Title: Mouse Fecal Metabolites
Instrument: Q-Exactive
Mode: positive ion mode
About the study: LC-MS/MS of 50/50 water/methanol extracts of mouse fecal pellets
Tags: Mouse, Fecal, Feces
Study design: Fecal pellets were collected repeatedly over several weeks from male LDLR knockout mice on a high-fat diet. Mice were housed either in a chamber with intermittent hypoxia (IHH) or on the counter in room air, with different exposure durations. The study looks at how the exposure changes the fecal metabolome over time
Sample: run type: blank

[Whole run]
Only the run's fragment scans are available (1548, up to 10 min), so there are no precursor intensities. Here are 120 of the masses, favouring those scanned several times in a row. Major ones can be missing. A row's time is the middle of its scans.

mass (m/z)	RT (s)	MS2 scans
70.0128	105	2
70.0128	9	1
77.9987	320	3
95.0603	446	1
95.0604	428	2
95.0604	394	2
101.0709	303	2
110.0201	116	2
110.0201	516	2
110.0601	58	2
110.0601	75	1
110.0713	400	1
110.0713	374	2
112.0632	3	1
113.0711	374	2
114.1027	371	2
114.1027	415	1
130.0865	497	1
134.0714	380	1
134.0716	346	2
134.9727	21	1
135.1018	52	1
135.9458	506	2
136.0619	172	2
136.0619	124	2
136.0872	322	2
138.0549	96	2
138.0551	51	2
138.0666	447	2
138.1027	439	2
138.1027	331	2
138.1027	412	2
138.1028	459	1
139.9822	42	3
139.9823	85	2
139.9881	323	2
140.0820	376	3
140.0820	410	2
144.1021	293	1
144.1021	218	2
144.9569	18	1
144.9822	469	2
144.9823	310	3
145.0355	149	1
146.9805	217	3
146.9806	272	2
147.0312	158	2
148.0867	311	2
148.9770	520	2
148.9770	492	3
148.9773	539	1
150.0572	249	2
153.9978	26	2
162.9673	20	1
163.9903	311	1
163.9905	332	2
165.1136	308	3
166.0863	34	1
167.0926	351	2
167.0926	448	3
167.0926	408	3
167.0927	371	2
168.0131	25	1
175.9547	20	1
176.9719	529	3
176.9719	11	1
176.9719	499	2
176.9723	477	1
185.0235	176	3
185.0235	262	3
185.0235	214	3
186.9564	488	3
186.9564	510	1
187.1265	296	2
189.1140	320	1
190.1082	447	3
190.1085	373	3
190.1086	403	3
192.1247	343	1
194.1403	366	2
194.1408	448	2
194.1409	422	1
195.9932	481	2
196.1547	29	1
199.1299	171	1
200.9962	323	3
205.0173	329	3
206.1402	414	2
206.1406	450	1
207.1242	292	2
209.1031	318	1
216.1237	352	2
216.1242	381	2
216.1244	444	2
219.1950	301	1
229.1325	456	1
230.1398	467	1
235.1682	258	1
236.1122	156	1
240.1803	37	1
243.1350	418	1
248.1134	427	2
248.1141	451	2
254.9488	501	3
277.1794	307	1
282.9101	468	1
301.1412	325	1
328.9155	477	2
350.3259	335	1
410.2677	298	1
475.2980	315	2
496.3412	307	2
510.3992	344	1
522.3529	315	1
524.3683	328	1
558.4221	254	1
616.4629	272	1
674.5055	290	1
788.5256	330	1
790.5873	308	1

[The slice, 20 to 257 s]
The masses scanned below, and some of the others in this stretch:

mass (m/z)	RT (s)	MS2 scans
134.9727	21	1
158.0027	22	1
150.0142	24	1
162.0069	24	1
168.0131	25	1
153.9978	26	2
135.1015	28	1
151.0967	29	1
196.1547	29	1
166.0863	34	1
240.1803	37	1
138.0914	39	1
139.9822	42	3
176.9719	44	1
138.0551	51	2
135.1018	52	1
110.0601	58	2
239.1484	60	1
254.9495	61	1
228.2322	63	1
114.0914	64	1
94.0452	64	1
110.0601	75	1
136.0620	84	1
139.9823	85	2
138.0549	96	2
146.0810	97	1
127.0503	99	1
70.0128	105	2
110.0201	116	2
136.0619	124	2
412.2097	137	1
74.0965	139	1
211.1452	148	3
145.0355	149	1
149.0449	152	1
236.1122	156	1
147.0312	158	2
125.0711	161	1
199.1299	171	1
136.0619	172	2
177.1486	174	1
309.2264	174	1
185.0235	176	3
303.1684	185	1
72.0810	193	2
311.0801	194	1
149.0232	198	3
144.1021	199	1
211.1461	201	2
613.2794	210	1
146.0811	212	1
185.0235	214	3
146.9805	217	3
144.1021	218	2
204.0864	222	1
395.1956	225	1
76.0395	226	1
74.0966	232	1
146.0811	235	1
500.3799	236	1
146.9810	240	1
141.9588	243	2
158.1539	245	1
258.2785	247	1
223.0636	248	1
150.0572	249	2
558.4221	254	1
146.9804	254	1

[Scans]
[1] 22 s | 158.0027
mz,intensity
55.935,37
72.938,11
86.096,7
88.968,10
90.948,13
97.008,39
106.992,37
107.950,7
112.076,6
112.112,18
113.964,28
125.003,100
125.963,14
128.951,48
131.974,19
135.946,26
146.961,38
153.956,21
No confident formula. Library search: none.

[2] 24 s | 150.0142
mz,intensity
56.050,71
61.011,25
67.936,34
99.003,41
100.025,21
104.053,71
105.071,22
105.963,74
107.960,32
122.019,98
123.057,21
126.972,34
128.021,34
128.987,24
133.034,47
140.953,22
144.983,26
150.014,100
Likely inorganic or metal-containing ion. A better scan would help confirm this.

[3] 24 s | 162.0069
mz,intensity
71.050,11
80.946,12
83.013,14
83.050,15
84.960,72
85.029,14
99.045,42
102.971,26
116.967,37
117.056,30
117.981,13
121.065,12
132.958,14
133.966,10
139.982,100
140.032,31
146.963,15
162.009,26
Likely inorganic or metal-containing ion.

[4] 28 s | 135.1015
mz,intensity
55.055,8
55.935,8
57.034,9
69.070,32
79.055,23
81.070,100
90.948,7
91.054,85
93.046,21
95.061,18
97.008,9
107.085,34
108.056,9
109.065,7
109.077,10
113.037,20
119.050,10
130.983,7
Likely formula C6H14O3 ([M+H]+, ion C6H15O3+).

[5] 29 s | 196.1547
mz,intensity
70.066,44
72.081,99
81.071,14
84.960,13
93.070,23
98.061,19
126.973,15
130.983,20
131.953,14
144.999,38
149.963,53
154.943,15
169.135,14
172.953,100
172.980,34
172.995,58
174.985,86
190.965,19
No confident formula. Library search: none.

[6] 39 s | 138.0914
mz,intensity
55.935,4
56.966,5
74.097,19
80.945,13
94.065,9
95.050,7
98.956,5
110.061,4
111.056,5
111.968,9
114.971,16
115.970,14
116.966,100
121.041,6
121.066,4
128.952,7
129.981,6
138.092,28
Tentative composition C8H12NO+. Another ion of the same compound would help confirm this. Much of the strong signal is not assigned to this ion.

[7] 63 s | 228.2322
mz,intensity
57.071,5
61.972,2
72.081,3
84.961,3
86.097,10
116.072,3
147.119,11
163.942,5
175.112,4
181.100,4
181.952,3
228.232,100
Ion formula C14H30NO+; adduct and structure open. A better scan would help confirm this.

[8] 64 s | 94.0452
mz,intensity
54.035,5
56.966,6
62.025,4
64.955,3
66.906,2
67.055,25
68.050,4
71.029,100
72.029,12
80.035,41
No confident formula. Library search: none.

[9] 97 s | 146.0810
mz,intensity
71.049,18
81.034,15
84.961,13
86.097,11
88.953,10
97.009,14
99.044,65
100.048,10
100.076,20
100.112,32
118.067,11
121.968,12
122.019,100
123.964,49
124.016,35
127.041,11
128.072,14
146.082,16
Ion formula C6H12NO3+; adduct and structure open. Much of the strong signal is not assigned to this ion.

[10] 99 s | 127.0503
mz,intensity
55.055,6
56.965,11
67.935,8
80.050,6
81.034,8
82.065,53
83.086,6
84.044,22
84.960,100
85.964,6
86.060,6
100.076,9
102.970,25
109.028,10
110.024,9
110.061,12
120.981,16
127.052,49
Likely formula C5H6N2O2 ([M+H]+, ion C5H7N2O2+). Much of the strong signal is not assigned to this ion.

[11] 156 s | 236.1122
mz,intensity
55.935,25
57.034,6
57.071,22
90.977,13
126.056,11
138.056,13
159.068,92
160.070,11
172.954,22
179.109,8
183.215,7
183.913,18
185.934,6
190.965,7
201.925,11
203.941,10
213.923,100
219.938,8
Ion formula C9H18NO6+; adduct and structure open. Much of the strong signal is not assigned to this ion.

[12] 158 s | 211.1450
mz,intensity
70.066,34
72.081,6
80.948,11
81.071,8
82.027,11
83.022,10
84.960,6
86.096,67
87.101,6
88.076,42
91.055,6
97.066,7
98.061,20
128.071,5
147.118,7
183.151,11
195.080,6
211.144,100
Tentatively Cyclo(proline-leucine), CC(C)CC1NC(=O)C2CCCN2C1=O or a related isomer (C11H18N2O2, [M+H]+). Likely class: Carboxylic acids and derivatives.
Peak assignments:
- 70.066 = C4H8N+
- 72.081 = C4H10N+
- 81.071 = C6H9+
- 86.096 = C5H12N+
- 88.076 = C4H10NO+
- 91.055 = C7H7+
- 97.066 = C6H9O+
- 98.061 = C5H8NO+
- 128.071 = C6H10NO2+ (loss of C5H9N)
- 183.151 = C10H19N2O+ (loss of CO)
- 211.144 = C11H19N2O2+ (precursor)

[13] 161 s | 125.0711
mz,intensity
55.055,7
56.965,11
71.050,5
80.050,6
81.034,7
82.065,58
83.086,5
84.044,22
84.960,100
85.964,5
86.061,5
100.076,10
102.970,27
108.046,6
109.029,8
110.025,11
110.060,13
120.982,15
Tentative composition C6H9N2O+. Much of the strong signal is not assigned to this ion.

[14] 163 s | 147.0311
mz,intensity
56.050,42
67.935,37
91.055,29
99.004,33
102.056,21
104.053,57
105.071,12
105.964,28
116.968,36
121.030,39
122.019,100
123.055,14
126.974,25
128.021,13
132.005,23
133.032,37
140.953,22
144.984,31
Low-mass fragments fit 56.050 C3H6N+. No confident formula. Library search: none.

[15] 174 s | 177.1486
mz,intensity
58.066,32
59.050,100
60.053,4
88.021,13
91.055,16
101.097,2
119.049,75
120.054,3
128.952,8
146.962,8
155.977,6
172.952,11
Likely formula C9H20O3 ([M+H]+, ion C9H21O3+). Much of the strong signal is not assigned to this ion.

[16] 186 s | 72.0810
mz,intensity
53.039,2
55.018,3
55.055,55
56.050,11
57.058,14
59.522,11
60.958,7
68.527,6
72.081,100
Likely formula C4H9N ([M+H]+, ion C4H10N+).
Peak assignments:
- 55.055 = C4H7+ (loss of NH3)
- 56.050 = C3H6N+ (loss of CH4)
- 72.081 = C4H10N+ (precursor)
Ranked candidates for C4H9N [M+H]+:
- Pyrrolidine, C1CCNC1: 0.12
- 2,3-dimethylaziridine, CC1NC1C: 0.04
- 2,2-dimethylaziridine, CC1(C)CN1: 0.04
- butan-2-imine, CCC(C)=N: 0.03
- none of these: 0.77

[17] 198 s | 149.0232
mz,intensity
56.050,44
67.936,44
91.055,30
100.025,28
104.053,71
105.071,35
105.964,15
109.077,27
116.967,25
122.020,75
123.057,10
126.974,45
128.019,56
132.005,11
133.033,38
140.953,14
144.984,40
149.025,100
No confident formula. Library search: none.

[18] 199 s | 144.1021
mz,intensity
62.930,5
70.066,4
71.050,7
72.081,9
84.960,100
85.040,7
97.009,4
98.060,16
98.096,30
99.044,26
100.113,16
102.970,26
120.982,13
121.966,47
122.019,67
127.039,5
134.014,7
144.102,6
Ion formula C7H14NO2+; adduct and structure open. Much of the strong signal is not assigned to this ion.

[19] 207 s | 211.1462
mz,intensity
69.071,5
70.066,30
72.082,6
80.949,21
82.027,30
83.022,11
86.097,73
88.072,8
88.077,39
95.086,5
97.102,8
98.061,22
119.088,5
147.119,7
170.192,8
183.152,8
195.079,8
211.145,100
Tentatively Cyclo(proline-leucine), CC(C)CC1NC(=O)C2CCCN2C1=O or a related isomer (C11H18N2O2, [M+H]+). Likely class: Carboxylic acids and derivatives.
Peak assignments:
- 69.071 = C5H9+
- 70.066 = C4H8N+
- 72.082 = C4H10N+
- 86.097 = C5H12N+
- 88.077 = C4H10NO+
- 95.086 = C7H11+
- 97.102 = C7H13+
- 98.061 = C5H8NO+
- 211.145 = C11H19N2O2+ (precursor)

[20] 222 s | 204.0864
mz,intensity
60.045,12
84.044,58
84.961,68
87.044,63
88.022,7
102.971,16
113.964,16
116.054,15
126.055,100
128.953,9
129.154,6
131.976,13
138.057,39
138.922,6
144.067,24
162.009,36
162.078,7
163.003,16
Tentatively N-acetylglucosamine, CC(=O)NC1C(O)OC(CO)C(O)C1O or a related isomer (C8H15NO6, [M+H-H2O]+).

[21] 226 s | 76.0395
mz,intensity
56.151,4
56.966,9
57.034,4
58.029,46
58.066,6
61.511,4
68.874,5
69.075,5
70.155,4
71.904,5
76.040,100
[M+H]+ of C2H5NO2; best candidate, uncertain: Glycine, NCC(=O)O.
Peak assignments:
- 58.029 = C2H4NO+ (loss of H2O)
- 76.040 = C2H6NO2+ (precursor)
Ranked candidates for C2H5NO2 [M+H]+:
- Glycine, NCC(=O)O: 0.58
- 2-hydroxyacetamide, NC(=O)CO: 0.13
- Acetohydroxamic acid, CC(=O)NO: 0.07
- Methyl carbamate, COC(N)=O: 0.06
- Methylcarbamic acid, CNC(=O)O: 0.04
- none of these: 0.12

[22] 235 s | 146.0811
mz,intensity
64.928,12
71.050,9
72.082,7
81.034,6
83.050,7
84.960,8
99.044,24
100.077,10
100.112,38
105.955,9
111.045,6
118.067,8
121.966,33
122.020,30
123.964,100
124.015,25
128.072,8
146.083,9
Ion formula C6H12NO3+; adduct and structure open. Much of the strong signal is not assigned to this ion.

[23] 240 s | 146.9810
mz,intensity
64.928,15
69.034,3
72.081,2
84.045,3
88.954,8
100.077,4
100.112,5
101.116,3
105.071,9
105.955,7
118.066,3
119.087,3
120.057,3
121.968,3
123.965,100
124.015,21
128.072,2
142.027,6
Likely inorganic or metal-containing ion.

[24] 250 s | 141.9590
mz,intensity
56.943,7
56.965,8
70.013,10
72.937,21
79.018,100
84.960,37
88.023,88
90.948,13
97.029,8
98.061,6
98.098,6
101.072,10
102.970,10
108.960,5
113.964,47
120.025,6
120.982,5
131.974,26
Likely inorganic or metal-containing ion.

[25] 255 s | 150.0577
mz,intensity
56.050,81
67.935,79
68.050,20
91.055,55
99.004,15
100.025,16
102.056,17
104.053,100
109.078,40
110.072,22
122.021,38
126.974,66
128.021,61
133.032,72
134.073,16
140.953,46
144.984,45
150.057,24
Mass differences fit NH3 to 133.032, CH2O2 to 104.053, CH4S to 102.056. Low-mass fragments fit 102.056 C4H8NO2+, 91.055 C7H7+, 56.050 C3H6N+. Commonly read as 91.055 (benzyl or tropylium), though other structures fit. No confident formula. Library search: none.

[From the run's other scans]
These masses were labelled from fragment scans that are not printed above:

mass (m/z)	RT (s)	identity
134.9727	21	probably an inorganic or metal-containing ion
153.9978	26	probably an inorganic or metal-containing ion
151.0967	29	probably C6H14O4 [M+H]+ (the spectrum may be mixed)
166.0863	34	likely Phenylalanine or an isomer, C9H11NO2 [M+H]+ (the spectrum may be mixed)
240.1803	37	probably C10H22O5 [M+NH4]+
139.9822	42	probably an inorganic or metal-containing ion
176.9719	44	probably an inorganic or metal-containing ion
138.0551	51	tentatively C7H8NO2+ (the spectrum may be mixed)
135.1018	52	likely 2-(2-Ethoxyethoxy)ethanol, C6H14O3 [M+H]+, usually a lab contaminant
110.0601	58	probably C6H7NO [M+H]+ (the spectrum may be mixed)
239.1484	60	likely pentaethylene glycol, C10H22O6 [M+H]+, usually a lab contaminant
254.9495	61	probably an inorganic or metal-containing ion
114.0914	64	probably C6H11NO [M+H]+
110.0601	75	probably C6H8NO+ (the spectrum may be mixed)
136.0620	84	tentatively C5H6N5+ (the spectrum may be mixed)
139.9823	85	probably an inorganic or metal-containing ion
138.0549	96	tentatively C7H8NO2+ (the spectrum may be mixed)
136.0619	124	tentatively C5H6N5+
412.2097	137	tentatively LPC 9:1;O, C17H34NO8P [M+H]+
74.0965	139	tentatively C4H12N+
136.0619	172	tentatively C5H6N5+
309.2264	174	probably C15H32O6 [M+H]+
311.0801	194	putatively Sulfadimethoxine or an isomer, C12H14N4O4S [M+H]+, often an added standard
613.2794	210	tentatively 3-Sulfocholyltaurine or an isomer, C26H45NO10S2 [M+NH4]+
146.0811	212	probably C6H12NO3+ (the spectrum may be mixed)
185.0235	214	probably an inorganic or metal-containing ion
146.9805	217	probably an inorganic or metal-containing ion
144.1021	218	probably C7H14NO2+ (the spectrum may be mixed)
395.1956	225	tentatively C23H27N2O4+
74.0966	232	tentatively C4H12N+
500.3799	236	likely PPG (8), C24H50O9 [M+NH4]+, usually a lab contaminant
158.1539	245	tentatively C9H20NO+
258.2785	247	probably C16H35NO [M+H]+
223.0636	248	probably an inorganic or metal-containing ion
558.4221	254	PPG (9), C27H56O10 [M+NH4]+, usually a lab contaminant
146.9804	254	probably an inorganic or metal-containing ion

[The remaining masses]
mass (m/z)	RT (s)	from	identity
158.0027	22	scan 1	no label
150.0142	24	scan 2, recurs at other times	probably an inorganic or metal-containing ion (perhaps background, or a peak's tail)
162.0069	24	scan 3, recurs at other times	probably an inorganic or metal-containing ion (perhaps background, or a peak's tail)
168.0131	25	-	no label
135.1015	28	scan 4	probably C6H14O3 [M+H]+
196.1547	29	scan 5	no label
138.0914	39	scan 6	tentatively C8H12NO+ (the spectrum may be mixed)
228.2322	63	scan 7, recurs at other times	probably C14H30NO+ (perhaps background, or a peak's tail)
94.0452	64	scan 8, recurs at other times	no label (perhaps background, or a peak's tail)
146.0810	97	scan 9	probably C6H12NO3+ (the spectrum may be mixed)
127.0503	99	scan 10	probably C5H6N2O2 [M+H]+ (the spectrum may be mixed)
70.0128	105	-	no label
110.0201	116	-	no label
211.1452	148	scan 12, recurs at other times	tentatively Cyclo(proline-leucine) or an isomer, C11H18N2O2 [M+H]+ (perhaps background, or a peak's tail)
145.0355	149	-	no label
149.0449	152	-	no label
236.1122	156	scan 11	probably C9H18NO6+ (the spectrum may be mixed)
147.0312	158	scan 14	no label
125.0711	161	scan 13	tentatively C6H9N2O+ (the spectrum may be mixed)
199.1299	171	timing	probably [M+Na]+ of the molecule that gives 177.1486 (C9H20O3)
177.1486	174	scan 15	probably C9H20O3 [M+H]+ (the spectrum may be mixed)
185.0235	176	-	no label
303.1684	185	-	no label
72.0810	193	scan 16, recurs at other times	probably C4H9N [M+H]+ (perhaps background, or a peak's tail)
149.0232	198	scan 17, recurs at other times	no label (perhaps background, or a peak's tail)
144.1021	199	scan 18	probably C7H14NO2+ (the spectrum may be mixed)
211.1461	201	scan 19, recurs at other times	tentatively Cyclo(proline-leucine) or an isomer, C11H18N2O2 [M+H]+ (perhaps background, or a peak's tail)
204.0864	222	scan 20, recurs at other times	tentatively N-acetylglucosamine or an isomer, C8H15NO6 [M+H-H2O]+ (perhaps background, or a peak's tail)
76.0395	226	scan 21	tentatively Glycine, C2H5NO2 [M+H]+
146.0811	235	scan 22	probably C6H12NO3+ (the spectrum may be mixed)
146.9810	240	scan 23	probably an inorganic or metal-containing ion
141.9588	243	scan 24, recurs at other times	probably an inorganic or metal-containing ion (perhaps background, or a peak's tail)
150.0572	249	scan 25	no label

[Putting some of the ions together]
- At 174 s, 2 masses probably come from one molecule, C9H20O3: 177.1486 [M+H]+ and 199.1299 [M+Na]+.